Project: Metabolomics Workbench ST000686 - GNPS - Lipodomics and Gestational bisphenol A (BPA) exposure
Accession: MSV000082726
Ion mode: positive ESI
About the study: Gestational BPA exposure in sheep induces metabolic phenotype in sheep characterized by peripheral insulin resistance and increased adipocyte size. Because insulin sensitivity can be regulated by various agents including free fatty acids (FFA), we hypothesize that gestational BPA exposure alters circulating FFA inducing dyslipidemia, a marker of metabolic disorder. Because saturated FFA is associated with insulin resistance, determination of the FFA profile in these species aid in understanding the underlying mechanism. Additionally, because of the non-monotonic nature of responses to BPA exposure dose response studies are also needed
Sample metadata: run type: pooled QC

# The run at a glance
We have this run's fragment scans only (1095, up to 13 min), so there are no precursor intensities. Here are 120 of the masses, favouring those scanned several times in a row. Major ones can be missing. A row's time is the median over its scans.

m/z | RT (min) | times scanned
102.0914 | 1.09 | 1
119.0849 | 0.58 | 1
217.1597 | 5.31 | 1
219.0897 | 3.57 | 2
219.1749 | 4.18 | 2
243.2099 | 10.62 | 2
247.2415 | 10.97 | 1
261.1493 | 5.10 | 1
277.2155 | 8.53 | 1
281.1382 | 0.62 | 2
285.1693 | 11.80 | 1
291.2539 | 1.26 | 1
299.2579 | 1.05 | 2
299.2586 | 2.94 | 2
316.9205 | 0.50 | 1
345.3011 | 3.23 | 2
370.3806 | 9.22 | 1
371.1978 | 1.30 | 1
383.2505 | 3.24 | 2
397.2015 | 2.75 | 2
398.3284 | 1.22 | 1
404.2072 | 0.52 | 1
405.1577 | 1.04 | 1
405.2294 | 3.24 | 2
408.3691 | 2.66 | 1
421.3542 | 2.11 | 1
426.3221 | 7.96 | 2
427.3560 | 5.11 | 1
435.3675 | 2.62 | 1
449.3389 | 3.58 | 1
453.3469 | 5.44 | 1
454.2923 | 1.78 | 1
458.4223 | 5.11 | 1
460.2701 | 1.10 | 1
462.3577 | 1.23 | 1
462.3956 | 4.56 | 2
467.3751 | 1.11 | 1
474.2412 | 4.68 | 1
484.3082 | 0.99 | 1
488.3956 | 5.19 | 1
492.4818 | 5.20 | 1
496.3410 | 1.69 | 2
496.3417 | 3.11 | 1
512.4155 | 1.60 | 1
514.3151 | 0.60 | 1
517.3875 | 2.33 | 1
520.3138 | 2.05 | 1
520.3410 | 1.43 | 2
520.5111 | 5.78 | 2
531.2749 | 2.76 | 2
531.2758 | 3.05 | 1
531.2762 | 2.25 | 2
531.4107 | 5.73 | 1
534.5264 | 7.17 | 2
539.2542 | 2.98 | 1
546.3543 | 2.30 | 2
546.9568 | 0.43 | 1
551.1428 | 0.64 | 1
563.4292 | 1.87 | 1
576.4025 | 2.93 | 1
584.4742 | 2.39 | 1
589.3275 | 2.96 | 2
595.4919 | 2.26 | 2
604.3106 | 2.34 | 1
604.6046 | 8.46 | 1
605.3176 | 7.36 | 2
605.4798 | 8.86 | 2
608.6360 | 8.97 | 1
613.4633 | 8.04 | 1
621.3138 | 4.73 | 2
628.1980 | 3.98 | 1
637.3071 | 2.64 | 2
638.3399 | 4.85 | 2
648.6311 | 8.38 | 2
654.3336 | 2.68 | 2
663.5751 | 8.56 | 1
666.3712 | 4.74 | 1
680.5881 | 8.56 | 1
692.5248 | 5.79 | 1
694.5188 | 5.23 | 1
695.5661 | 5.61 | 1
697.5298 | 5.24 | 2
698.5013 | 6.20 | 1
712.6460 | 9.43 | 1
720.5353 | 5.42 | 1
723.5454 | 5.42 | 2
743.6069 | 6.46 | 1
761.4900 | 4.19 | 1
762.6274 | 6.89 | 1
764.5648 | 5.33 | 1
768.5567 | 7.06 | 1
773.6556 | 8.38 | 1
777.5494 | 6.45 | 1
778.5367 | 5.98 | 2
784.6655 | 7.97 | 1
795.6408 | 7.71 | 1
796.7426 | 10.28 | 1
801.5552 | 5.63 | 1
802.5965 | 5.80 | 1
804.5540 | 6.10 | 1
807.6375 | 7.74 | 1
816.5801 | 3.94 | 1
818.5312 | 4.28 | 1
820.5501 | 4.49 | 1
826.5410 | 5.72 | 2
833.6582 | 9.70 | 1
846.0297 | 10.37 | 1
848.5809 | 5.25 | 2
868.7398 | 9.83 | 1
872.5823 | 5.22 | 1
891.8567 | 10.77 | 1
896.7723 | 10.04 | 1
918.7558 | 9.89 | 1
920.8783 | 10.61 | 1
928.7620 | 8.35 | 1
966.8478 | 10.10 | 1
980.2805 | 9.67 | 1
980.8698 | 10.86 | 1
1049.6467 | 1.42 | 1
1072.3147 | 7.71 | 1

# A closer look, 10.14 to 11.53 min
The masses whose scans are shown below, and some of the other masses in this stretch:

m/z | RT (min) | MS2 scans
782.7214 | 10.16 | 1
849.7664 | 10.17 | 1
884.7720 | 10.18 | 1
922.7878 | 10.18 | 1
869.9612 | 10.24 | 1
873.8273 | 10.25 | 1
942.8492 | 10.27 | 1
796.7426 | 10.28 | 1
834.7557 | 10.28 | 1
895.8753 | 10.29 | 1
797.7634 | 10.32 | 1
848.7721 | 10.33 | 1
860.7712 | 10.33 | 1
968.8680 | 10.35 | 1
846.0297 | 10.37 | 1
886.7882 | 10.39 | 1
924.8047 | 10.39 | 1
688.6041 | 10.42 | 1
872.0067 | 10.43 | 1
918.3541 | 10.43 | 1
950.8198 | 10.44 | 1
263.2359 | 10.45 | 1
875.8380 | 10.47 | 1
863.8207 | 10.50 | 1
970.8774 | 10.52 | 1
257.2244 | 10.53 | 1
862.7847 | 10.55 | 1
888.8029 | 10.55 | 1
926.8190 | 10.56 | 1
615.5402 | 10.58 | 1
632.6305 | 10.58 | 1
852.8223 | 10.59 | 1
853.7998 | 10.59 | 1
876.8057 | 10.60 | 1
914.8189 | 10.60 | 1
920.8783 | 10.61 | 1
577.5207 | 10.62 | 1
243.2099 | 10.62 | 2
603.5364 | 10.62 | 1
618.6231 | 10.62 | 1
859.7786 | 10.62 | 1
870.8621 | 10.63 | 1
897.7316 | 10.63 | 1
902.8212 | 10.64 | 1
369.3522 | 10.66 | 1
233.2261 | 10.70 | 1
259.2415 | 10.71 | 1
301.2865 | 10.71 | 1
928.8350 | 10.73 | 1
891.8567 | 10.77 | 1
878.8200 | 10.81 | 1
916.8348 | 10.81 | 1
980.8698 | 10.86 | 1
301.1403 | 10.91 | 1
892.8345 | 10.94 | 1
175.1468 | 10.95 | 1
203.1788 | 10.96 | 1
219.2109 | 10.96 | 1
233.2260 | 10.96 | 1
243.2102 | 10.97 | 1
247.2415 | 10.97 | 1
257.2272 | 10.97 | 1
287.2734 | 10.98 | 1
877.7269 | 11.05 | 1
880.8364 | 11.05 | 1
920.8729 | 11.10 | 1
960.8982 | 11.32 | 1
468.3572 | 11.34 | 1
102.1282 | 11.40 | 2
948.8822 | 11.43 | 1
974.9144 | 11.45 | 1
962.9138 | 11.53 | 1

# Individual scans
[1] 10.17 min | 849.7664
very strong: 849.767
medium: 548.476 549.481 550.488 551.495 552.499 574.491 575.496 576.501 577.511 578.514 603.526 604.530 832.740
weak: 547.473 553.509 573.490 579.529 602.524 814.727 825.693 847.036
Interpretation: Mass differences fit NH3 to 832.740. No confident formula. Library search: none. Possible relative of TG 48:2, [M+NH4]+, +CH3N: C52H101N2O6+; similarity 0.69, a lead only.

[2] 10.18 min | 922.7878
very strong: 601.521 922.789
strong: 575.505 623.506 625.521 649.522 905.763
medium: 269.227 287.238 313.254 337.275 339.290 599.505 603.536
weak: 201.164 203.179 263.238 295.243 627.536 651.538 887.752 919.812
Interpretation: Composition C59H104NO6+; not identified further.
Peaks:
m/z 203.179 C15H23+
m/z 269.227 C20H29+
m/z 287.238 C20H31O+
m/z 337.275 C21H37O3+
m/z 339.290 C21H39O3+
m/z 599.505 C39H67O4+
m/z 603.536 C39H71O4+
m/z 623.506 C41H67O4+
m/z 625.521 C41H69O4+
m/z 649.522 C43H69O4+
m/z 887.752 C59H99O5+ loss of H2O + NH3
m/z 905.763 C59H101O6+ loss of NH3
m/z 922.789 precursor

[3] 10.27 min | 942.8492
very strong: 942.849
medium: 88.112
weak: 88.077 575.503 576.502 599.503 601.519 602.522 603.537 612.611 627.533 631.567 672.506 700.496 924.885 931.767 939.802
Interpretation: Tentative composition C60H112NO6+. A better scan would help confirm this.
Peaks:
m/z 575.503 C37H67O4+
m/z 601.519 C39H69O4+
m/z 631.567 C41H75O4+
m/z 942.849 precursor

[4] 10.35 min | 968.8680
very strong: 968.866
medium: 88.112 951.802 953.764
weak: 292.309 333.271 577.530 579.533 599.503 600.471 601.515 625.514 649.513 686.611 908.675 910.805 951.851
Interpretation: Tentative composition C62H114NO6+.
Peaks:
m/z 577.530 C41H69O+
m/z 579.533 C37H71O4+
m/z 599.503 C39H67O4+
m/z 601.515 C39H69O4+
m/z 686.611 C44H80NO4+
m/z 968.866 precursor

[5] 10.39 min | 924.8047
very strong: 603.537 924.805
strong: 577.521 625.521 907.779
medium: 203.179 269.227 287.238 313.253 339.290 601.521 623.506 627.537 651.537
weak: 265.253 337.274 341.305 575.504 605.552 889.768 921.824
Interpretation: Composition C59H106NO6+; not identified further.
Peaks:
m/z 203.179 C15H23+
m/z 269.227 C20H29+
m/z 287.238 C20H31O+
m/z 313.253 C22H33O+
m/z 339.290 C21H39O3+
m/z 575.504 C37H67O4+
m/z 601.521 C39H69O4+
m/z 623.506 C41H67O4+
m/z 625.521 C41H69O4+
m/z 627.537 C41H71O4+
m/z 651.537 C43H71O4+
m/z 907.779 C59H103O6+ loss of NH3
m/z 924.805 precursor

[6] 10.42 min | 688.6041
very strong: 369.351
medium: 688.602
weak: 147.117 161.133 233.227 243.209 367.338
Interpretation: Lipid: CE 20:5 (C47H74O2, [M+NH4]+).
Peaks:
m/z 243.209 C18H27+
m/z 367.338 C27H43+
m/z 369.351 C27H45+
m/z 688.602 precursor

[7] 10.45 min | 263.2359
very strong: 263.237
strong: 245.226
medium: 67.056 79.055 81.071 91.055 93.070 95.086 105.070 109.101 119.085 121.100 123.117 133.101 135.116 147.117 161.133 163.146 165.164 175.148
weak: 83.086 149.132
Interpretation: Composition C18H31O+; not identified further.
Peaks:
m/z 79.055 C6H7+ loss of C12H24O
m/z 81.071 C6H9+ loss of C12H22O
m/z 83.086 C6H11+ loss of C12H20O
m/z 91.055 C7H7+ loss of C11H24O
m/z 93.070 C7H9+ loss of C11H22O
m/z 95.086 C7H11+ loss of C11H20O
m/z 105.070 C8H9+ loss of C10H22O
m/z 109.101 C8H13+ loss of C10H18O
m/z 119.085 C9H11+ loss of C9H20O
m/z 121.100 C9H13+ loss of C9H18O
m/z 123.117 C9H15+ loss of C9H16O
m/z 133.101 C10H13+ loss of C8H18O
m/z 135.116 C10H15+ loss of C8H16O
m/z 147.117 C11H15+ loss of C7H16O
m/z 149.132 C11H17+ loss of C7H14O
m/z 161.133 C12H17+ loss of C6H14O
m/z 165.164 C12H21+ loss of C6H10O
m/z 175.148 C13H19+ loss of C5H12O
m/z 245.226 C18H29+ loss of H2O
m/z 263.237 precursor

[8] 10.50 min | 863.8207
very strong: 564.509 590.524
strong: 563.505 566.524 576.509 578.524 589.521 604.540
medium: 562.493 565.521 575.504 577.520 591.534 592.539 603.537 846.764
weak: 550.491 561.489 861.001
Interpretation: Level 4: C54H103NO5 | [M+NH4]+.
Peaks:
m/z 563.505 C36H67O4+
m/z 565.521 C36H69O4+
m/z 576.509 C37H68O4+•
m/z 577.520 C37H69O4+
m/z 590.524 C38H70O4+•
m/z 591.534 C38H71O4+
m/z 604.540 C39H72O4+•

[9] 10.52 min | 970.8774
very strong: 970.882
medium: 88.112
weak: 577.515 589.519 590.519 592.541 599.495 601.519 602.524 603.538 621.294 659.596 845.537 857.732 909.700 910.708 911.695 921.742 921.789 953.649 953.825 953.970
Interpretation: Tentative composition C62H116NO6+.
Peaks:
m/z 577.515 C37H69O4+
m/z 589.519 C38H69O4+
m/z 601.519 C39H69O4+
m/z 602.524 C39H70O4+•
m/z 659.596 C43H79O4+
m/z 970.882 precursor

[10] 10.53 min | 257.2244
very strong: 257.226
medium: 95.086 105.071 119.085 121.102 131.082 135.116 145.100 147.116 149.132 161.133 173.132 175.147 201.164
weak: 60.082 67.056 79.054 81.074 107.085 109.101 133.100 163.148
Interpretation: Small ions: 173.132 C13H17+, 163.148 C12H19+, 149.132 C11H17+, 147.116 C11H15+, 135.116 C10H15+, 133.100 C10H13+, 121.102 C9H13+, 119.085 C9H11+, 109.101 C8H13+, 107.085 C8H11+, 95.086 C7H11+, 79.054 C6H7+. No confident formula. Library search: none.

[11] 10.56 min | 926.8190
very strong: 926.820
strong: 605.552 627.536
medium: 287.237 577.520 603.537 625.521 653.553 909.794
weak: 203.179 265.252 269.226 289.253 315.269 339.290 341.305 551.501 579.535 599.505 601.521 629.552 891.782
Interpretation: Composition C59H108NO6+; not identified further.
Peaks:
m/z 203.179 C15H23+
m/z 269.226 C20H29+
m/z 287.237 C20H31O+
m/z 315.269 C22H35O+
m/z 339.290 C21H39O3+
m/z 341.305 C21H41O3+
m/z 577.520 C37H69O4+
m/z 579.535 C37H71O4+
m/z 603.537 C39H71O4+
m/z 625.521 C41H69O4+
m/z 627.536 C41H71O4+
m/z 629.552 C41H73O4+
m/z 653.553 C43H73O4+
m/z 891.782 C59H103O5+ loss of H2O + NH3
m/z 909.794 C59H105O6+ loss of NH3
m/z 926.820 precursor

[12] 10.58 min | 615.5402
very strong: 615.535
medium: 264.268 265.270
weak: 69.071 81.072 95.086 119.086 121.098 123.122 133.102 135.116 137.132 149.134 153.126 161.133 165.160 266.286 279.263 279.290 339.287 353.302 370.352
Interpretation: Small ions: 161.133 C12H17+, 137.132 C10H17+, 119.086 C9H11+, 95.086 C7H11+. No confident formula. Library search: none.

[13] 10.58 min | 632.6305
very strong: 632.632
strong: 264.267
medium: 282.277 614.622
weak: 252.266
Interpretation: C42H82NO2+; most likely C42H83NO3 as [M+H-H2O]+. No structure assigned.
Peaks:
m/z 264.267 C18H34N+
m/z 282.277 C18H36NO+
m/z 614.622 C42H80NO+ loss of H2O
m/z 632.632 precursor

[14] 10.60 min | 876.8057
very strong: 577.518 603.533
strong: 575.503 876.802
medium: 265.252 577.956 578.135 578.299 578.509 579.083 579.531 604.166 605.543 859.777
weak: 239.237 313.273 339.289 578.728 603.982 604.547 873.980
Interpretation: Level 3: TG 52:2 | C55H102O6 | [M+NH4]+. Sum composition; the individual chains are not resolved.
Peaks:
m/z 265.252 C18H33O+
m/z 575.503 C37H67O4+
m/z 577.518 C37H69O4+
m/z 579.531 C37H71O4+
m/z 603.533 C39H71O4+
m/z 859.777 C55H103O6+ loss of NH3
m/z 876.802 precursor

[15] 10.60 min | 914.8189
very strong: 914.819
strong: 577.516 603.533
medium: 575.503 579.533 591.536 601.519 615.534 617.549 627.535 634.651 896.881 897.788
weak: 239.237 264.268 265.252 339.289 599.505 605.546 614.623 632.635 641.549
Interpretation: [M+NH4]+ of TG 55:4, C58H104O6 (rule-based lipid annotation). Sum composition; the individual chains are not resolved.
Peaks:
m/z 239.237 C16H31O+
m/z 264.268 C18H34N+
m/z 265.252 C18H33O+
m/z 339.289 C21H39O3+
m/z 575.503 C37H67O4+
m/z 577.516 C37H69O4+
m/z 579.533 C37H71O4+
m/z 591.536 C38H71O4+
m/z 599.505 C39H67O4+
m/z 601.519 C39H69O4+
m/z 603.533 C39H71O4+
m/z 605.546 C39H73O4+
m/z 614.623 C42H80NO+
m/z 615.534 C40H71O4+
m/z 617.549 C40H73O4+
m/z 627.535 C41H71O4+
m/z 632.635 C42H82NO2+
m/z 634.651 C42H84NO2+
m/z 641.549 C42H73O4+
m/z 897.788 C58H105O6+ loss of NH3
m/z 914.819 precursor

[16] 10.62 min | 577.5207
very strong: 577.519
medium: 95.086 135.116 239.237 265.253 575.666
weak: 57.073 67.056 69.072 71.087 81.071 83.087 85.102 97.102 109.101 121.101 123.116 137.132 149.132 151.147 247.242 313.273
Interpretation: Tentative composition C37H69O4+.
Peaks:
m/z 95.086 C7H11+
m/z 97.102 C7H13+
m/z 109.101 C8H13+
m/z 121.101 C9H13+
m/z 123.116 C9H15+
m/z 135.116 C10H15+
m/z 137.132 C10H17+
m/z 149.132 C11H17+
m/z 151.147 C11H19+
m/z 239.237 C16H31O+
m/z 247.242 C18H31+
m/z 265.253 C18H33O+
m/z 313.273 C19H37O3+
m/z 577.519 precursor

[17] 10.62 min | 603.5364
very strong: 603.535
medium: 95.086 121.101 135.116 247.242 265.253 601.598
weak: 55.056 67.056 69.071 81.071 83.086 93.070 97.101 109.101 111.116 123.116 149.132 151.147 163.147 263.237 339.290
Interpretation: C39H71O4+; most likely C39H72O5 as [M+H-H2O]+. No structure assigned.
Peaks:
m/z 93.070 C7H9+
m/z 95.086 C7H11+
m/z 97.101 C7H13+
m/z 109.101 C8H13+
m/z 111.116 C8H15+
m/z 121.101 C9H13+
m/z 123.116 C9H15+
m/z 135.116 C10H15+
m/z 149.132 C11H17+
m/z 151.147 C11H19+
m/z 163.147 C12H19+
m/z 247.242 C18H31+
m/z 263.237 C18H31O+
m/z 265.253 C18H33O+
m/z 339.290 C21H39O3+
m/z 603.535 precursor

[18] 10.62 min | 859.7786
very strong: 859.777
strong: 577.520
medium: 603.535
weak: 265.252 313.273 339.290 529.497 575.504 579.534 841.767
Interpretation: Elutes with scan 14, and together they fit one molecule, C55H102O6, as [M+NH4]+ there and [M+H]+ here. So this ion is probably C55H103O6+.
Peaks:
m/z 529.497 C36H65O2+
m/z 575.504 C37H67O4+
m/z 577.520 C37H69O4+
m/z 579.534 C37H71O4+
m/z 603.535 C39H71O4+
m/z 841.767 C55H101O5+ loss of H2O
m/z 859.777 precursor

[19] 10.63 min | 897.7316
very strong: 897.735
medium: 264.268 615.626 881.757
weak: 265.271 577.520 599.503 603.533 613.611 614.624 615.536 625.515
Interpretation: Comes out with scan 14, and together they fit one molecule, C55H102O6, as [M+NH4]+ there and [M+K]+ here. That would make the ion C55H102KO6+.

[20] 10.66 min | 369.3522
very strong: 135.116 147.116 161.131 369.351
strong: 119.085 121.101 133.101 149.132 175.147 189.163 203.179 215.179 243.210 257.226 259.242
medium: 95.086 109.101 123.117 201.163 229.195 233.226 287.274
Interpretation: Composition C27H45+; not identified further.
Peaks:
m/z 95.086 C7H11+
m/z 109.101 C8H13+
m/z 119.085 C9H11+
m/z 121.101 C9H13+
m/z 123.117 C9H15+
m/z 133.101 C10H13+
m/z 135.116 C10H15+
m/z 147.116 C11H15+
m/z 149.132 C11H17+
m/z 175.147 C13H19+ loss of C14H26
m/z 189.163 C14H21+ loss of C13H24
m/z 201.163 C15H21+ loss of C12H24
m/z 203.179 C15H23+ loss of C12H22
m/z 215.179 C16H23+ loss of C11H22
m/z 229.195 C17H25+ loss of C10H20
m/z 233.226 C17H29+ loss of C10H16
m/z 243.210 C18H27+ loss of C9H18
m/z 257.226 C19H29+ loss of C8H16
m/z 259.242 C19H31+ loss of C8H14
m/z 287.274 C21H35+ loss of C6H10
m/z 369.351 precursor

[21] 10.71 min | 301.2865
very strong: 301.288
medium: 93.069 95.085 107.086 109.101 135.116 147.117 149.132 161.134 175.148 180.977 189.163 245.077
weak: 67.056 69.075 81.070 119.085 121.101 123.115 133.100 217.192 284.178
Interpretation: Small ions: 135.116 C10H15+, 133.100 C10H13+, 119.085 C9H11+, 109.101 C8H13+, 95.085 C7H11+, 93.069 C7H9+, 81.070 C6H9+. No confident formula. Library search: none.

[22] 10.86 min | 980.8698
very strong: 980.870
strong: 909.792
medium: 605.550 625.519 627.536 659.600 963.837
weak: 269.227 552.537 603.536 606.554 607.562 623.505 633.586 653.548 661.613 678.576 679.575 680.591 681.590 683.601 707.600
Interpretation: Level 4: C63H114NO6+.
Peaks:
m/z 552.537 C35H70NO3+
m/z 605.550 C39H73O4+
m/z 607.562 C39H75O4+
m/z 623.505 C41H67O4+
m/z 625.519 C41H69O4+
m/z 627.536 C41H71O4+
m/z 653.548 C43H73O4+
m/z 661.613 C43H81O4+
m/z 679.575 C41H77NO6+•
m/z 707.600 C47H79O4+
m/z 909.792 C59H105O6+ loss of C4H9N
m/z 963.837 C63H111O6+ loss of NH3
m/z 980.870 precursor

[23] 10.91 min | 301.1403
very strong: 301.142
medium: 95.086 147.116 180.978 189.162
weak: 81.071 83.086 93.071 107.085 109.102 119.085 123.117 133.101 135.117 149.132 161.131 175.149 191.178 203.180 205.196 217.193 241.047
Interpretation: Small ions: 149.132 C11H17+, 135.117 C10H15+, 133.101 C10H13+, 123.117 C9H15+, 119.085 C9H11+, 109.102 C8H13+, 107.085 C8H11+, 95.086 C7H11+, 83.086 C6H11+. No confident formula. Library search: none.

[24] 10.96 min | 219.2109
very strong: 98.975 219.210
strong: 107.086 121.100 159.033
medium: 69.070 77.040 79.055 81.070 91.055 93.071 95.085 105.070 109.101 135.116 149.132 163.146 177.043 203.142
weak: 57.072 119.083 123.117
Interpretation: Tentative composition C16H27+.
Peaks:
m/z 69.070 C5H9+ loss of C11H18
m/z 79.055 C6H7+ loss of C10H20
m/z 81.070 C6H9+ loss of C10H18
m/z 91.055 C7H7+ loss of C9H20
m/z 95.085 C7H11+ loss of C9H16
m/z 105.070 C8H9+ loss of C8H18
m/z 107.086 C8H11+ loss of C8H16
m/z 109.101 C8H13+ loss of C8H14
m/z 121.100 C9H13+ loss of C7H14
m/z 123.117 C9H15+ loss of C7H12
m/z 135.116 C10H15+ loss of C6H12
m/z 149.132 C11H17+ loss of C5H10
m/z 219.210 precursor

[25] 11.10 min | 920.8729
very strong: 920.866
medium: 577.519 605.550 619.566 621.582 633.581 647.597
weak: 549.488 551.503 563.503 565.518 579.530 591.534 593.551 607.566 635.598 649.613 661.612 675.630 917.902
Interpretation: C58H114NO6+; most likely C58H110O6 as [M+NH4]+. No structure assigned. Class: Glycerolipids.
Peaks:
m/z 549.488 C35H65O4+
m/z 551.503 C35H67O4+
m/z 563.503 C36H67O4+
m/z 577.519 C37H69O4+
m/z 591.534 C38H71O4+
m/z 593.551 C38H73O4+
m/z 605.550 C39H73O4+
m/z 607.566 C39H75O4+
m/z 619.566 C40H75O4+
m/z 621.582 C40H77O4+
m/z 633.581 C41H77O4+
m/z 635.598 C41H79O4+
m/z 647.597 C42H79O4+
m/z 649.613 C42H81O4+
m/z 661.612 C43H81O4+
m/z 675.630 C44H83O4+
m/z 920.866 precursor

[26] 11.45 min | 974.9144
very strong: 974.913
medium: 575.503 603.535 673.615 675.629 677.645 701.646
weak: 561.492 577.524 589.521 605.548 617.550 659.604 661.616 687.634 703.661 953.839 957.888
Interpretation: [M+NH4]+ of TG 59:2, C62H116O6 (rule-based lipid annotation). Sum composition; the individual chains are not resolved.
Peaks:
m/z 575.503 C37H67O4+
m/z 589.521 C38H69O4+
m/z 603.535 C39H71O4+
m/z 605.548 C39H73O4+
m/z 673.615 C44H81O4+
m/z 675.629 C44H83O4+
m/z 677.645 C44H85O4+
m/z 701.646 C46H85O4+
m/z 703.661 C46H87O4+
m/z 957.888 C62H117O6+ loss of NH3
m/z 974.913 precursor

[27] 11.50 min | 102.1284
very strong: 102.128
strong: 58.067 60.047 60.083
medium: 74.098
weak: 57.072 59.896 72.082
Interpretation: Tentative composition C6H16N+. Much of the strong signal is not assigned to this ion.

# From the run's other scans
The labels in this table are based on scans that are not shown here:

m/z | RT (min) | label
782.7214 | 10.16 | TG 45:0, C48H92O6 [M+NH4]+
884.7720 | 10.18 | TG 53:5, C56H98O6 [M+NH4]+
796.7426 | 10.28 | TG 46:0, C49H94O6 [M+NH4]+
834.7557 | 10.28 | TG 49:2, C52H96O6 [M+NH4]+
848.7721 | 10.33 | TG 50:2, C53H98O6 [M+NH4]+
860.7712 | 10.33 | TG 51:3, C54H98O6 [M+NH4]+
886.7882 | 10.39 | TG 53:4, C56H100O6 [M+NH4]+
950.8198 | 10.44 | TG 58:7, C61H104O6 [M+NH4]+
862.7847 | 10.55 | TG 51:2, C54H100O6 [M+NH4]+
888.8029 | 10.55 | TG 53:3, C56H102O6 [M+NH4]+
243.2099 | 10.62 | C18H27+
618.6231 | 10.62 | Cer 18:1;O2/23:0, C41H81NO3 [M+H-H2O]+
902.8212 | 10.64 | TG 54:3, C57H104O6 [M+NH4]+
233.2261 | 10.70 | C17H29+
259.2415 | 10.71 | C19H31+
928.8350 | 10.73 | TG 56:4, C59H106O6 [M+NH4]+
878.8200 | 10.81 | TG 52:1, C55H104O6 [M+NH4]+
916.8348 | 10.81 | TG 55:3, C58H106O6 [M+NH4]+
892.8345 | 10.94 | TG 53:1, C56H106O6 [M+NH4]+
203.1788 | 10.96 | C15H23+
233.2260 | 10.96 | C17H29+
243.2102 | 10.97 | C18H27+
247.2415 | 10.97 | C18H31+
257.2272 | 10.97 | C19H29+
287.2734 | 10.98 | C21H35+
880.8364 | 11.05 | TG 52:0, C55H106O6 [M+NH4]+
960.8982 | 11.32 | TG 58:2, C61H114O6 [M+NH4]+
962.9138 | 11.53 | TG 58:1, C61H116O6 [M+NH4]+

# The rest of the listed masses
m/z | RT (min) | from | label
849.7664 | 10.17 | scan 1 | no label
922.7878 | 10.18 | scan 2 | C59H104NO6+
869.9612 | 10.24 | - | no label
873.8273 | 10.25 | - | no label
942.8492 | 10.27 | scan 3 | tentatively C60H112NO6+
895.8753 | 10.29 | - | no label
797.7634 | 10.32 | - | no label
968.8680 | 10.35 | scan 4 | tentatively C62H114NO6+
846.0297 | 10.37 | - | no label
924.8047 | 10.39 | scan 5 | C59H106NO6+
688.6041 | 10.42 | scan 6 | CE 20:5, C47H74O2 [M+NH4]+
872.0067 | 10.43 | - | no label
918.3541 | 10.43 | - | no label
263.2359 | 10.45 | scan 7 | C18H31O+
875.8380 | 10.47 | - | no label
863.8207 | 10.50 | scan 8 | probably C54H103NO5 [M+NH4]+
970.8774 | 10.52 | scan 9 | tentatively C62H116NO6+
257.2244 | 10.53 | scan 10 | no label
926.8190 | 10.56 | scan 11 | C59H108NO6+
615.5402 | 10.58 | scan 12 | no label
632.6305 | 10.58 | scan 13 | probably C42H83NO3 [M+H-H2O]+
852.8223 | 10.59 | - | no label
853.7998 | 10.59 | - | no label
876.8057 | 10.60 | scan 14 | TG 52:2, C55H102O6 [M+NH4]+
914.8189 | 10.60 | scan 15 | TG 55:4, C58H104O6 [M+NH4]+
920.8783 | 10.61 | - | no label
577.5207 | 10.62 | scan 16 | tentatively C37H69O4+
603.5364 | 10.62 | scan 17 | probably C39H72O5 [M+H-H2O]+
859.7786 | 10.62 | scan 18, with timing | probably [M+H]+ of the molecule that gives 876.8057 (TG 52:2)
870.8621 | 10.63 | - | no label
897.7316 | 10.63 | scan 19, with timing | probably [M+K]+ of the molecule that gives 876.8057 (TG 52:2)
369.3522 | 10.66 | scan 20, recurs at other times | C27H45+ (perhaps background, or a peak's tail)
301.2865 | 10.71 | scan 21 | no label
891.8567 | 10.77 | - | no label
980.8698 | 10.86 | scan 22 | C63H114NO6+
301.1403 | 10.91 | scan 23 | no label
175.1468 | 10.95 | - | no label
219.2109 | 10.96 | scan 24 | tentatively C16H27+
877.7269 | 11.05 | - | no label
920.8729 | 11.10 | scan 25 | probably C58H110O6 [M+NH4]+
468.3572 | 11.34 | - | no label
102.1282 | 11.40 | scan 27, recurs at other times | tentatively C6H16N+ (the spectrum may be mixed) (perhaps background, or a peak's tail)
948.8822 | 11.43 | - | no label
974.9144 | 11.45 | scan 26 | TG 59:2, C62H116O6 [M+NH4]+

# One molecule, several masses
- At 10.60 min, 3 masses probably come from one molecule, TG 52:2 (C55H102O6): 876.8057 [M+NH4]+, 859.7786 [M+H]+ and 897.7316 [M+K]+.